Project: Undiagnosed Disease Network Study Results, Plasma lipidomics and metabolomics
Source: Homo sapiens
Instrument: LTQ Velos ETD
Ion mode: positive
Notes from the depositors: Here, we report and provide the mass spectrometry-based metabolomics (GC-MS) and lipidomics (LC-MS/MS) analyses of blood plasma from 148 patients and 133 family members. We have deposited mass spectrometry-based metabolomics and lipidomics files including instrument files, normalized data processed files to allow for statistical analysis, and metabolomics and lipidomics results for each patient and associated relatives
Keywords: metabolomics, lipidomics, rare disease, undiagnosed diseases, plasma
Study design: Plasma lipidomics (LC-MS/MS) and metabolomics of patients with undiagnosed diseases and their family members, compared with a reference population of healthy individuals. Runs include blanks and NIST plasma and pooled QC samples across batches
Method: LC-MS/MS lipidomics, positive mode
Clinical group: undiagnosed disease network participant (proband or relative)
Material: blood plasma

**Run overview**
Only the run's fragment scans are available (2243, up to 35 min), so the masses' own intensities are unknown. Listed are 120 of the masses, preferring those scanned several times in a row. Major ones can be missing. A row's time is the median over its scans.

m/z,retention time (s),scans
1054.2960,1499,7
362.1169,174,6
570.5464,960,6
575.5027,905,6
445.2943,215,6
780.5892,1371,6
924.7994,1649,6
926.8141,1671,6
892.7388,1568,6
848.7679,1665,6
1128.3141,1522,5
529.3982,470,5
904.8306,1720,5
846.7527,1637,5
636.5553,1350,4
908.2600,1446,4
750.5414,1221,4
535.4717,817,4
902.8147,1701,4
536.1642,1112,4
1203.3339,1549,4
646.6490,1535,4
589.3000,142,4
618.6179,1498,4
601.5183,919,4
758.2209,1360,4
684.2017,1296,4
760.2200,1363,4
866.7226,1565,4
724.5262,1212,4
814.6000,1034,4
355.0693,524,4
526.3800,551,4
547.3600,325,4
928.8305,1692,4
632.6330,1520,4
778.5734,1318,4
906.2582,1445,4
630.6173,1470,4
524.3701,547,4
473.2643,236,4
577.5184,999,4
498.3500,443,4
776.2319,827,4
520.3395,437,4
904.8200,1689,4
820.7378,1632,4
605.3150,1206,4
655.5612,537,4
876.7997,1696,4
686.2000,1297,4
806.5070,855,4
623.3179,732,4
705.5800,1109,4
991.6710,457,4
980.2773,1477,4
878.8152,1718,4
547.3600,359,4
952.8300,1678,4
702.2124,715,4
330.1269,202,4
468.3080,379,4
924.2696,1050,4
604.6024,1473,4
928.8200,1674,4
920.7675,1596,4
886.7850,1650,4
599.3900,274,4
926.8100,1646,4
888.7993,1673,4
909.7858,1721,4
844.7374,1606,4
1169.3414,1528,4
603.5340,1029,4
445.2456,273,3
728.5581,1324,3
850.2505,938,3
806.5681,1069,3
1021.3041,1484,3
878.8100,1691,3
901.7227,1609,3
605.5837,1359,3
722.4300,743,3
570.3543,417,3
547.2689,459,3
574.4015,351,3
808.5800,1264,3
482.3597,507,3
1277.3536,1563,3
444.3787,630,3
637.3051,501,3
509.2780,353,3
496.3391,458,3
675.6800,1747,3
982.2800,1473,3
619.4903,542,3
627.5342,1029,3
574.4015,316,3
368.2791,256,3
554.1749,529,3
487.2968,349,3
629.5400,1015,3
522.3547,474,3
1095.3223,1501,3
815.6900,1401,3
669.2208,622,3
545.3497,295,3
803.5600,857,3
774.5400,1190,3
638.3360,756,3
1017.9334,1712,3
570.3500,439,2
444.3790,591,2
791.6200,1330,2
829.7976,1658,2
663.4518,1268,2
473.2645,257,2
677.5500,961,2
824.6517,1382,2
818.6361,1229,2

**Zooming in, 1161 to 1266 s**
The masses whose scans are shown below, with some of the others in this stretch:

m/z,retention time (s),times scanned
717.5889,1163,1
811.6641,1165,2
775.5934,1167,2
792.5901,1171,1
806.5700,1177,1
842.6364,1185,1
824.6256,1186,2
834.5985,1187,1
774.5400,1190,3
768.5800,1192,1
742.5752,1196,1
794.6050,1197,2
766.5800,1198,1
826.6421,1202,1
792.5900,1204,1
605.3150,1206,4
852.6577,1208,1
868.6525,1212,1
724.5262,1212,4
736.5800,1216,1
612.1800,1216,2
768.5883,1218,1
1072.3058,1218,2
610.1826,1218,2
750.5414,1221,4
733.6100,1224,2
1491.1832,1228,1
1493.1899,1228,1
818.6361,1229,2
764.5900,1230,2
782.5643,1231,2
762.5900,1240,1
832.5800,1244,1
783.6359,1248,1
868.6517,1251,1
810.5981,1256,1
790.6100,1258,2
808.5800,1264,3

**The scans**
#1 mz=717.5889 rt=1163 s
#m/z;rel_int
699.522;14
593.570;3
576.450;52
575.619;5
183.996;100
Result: Ion formula probably C40H82N2O6P+. This scan alone may not settle the call.

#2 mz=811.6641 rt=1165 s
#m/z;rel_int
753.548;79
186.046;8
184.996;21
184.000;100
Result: A weak lead: SM 42:3;O2, C47H91N2O6P, [M+H]+. This scan alone may not settle the call. (p = 0.68).
Assigned peaks: 184.000 C3H7NO6P+; 184.996 C2H6N2O6P+

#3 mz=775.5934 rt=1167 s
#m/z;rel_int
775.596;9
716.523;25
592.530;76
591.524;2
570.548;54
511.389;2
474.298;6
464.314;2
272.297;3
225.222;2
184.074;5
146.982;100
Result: Ion formula probably C42H84N2O8P+. This scan alone may not settle the call. (p = 0.71).
Assigned peaks: 184.074 C5H15NO4P+; 474.298 C24H45NO6P+; 592.530 C37H70NO4+; 716.523 C39H75NO8P+; 775.596 precursor

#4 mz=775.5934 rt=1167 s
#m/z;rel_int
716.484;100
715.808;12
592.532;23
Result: Ion formula probably C42H84N2O8P+. Some main peaks are unassigned, so the spectrum may be mixed.

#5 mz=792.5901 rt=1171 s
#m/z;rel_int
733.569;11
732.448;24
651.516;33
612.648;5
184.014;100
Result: Ion formula probably C46H83NO7P+. (p = 0.81) Class: Glycerophospholipids. This scan alone may not settle the call.

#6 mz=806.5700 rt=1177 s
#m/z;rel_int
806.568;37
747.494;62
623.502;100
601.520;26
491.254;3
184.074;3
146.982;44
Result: Likely the lipid PC 36:3 (C44H82NO8P, [M+Na]+). (p = 0.83).
Assigned peaks: 146.982 C2H5NaO4P+; 601.520 C39H69O4+; 747.494 C41H73NaO8P+; 806.568 precursor

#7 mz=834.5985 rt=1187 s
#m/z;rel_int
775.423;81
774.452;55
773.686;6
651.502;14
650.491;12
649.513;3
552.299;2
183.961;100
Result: Ion formula probably C48H85NO8P+. This scan alone may not settle the call. Some main peaks are unassigned, so the spectrum may be mixed.

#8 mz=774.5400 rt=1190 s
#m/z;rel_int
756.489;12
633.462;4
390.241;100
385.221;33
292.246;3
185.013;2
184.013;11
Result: The ion is C45H77NO7P+. (p = 0.96). Class: Glycerophospholipids. This scan alone may not settle the call.
Assigned peaks: 390.241 C19H37NO5P+

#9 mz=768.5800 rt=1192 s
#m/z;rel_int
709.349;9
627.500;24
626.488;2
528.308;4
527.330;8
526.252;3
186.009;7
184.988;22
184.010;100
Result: Ion formula probably C44H81NO7P+. What was isolated is the M+2 isotope of that ion.

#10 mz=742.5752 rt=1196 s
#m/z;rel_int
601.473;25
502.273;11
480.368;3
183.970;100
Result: Ion formula probably C42H81NO7P+. This scan alone may not settle the call. Some main peaks are unassigned, so the spectrum may be mixed.

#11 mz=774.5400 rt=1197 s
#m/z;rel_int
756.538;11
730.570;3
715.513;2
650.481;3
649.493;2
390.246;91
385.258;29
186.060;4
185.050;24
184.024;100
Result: Ion formula probably C45H77NO7P+. This scan alone may not settle the call.

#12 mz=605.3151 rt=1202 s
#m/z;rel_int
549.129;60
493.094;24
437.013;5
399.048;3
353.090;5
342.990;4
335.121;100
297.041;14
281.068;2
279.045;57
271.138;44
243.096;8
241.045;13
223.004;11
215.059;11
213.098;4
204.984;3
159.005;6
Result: The ion is C33H51O6P2+. This scan alone may not settle the call. Some main peaks are unassigned, so the spectrum may be mixed.

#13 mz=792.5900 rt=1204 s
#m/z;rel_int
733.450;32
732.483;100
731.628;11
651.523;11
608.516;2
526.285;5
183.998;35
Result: Ion formula probably C46H83NO7P+. Some main peaks are unassigned, so the spectrum may be mixed.

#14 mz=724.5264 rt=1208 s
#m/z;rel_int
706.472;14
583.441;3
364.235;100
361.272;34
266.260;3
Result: The ion is C41H75NO7P+.

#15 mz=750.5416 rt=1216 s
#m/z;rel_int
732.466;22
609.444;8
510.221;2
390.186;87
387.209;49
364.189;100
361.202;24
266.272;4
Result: Ion formula probably C43H77NO7P+. This scan alone may not settle the call. (p = 0.69).
Assigned peaks: 364.189 C16H31NO6P+; 387.209 C23H32O3P+

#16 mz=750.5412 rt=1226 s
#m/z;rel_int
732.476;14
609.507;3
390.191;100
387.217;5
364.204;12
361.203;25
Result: Ion formula probably C43H77NO7P+. This scan alone may not settle the call.

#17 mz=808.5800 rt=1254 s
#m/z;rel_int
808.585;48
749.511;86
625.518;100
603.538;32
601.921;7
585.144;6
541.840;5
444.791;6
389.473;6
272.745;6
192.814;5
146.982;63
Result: Ion formula probably C44H84NNaO8P+. (p = 0.64). Class: Glycerophospholipids.
Assigned peaks: 146.982 C2H5NaO4P+; 749.511 C41H75NaO8P+; 808.585 precursor

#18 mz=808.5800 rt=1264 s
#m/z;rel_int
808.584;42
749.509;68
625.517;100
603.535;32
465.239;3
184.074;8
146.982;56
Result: Ion formula probably C44H84NNaO8P+. (p = 0.64). Class: Glycerophospholipids.
Assigned peaks: 146.982 C2H5NaO4P+; 749.509 C41H75NaO8P+; 808.584 precursor

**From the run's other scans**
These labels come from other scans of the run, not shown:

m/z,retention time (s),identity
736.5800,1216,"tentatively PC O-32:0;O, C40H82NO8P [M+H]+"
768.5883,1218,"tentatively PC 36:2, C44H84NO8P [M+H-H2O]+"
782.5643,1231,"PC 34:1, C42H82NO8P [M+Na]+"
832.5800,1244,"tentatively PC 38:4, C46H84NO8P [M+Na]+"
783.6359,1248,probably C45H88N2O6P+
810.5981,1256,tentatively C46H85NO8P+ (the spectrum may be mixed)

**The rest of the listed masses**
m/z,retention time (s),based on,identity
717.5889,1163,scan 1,tentatively C40H82N2O6P+
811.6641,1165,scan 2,"tentatively SM 42:3;O2, C47H91N2O6P [M+H]+"
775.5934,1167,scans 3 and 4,tentatively C42H84N2O8P+
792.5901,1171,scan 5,tentatively C46H83NO7P+
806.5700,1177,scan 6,"likely PC 36:3, C44H82NO8P [M+Na]+"
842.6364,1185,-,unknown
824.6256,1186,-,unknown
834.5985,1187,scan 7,tentatively C48H85NO8P+ (the spectrum may be mixed)
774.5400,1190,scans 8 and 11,probably C45H77NO7P+
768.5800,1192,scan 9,perhaps an isotope peak of C44H81NO7P+
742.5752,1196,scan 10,tentatively C42H81NO7P+ (the spectrum may be mixed)
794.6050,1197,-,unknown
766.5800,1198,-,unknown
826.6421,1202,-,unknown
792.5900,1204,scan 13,tentatively C46H83NO7P+ (the spectrum may be mixed)
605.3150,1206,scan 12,probably C33H51O6P2+ (the spectrum may be mixed)
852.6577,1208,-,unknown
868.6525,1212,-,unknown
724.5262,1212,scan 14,probably C41H75NO7P+
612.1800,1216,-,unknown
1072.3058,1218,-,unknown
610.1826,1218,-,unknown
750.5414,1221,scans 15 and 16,tentatively C43H77NO7P+
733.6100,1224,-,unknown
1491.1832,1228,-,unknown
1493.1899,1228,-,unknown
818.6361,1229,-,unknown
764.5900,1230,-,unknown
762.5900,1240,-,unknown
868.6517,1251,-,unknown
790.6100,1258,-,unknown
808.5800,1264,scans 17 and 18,tentatively C44H84NNaO8P+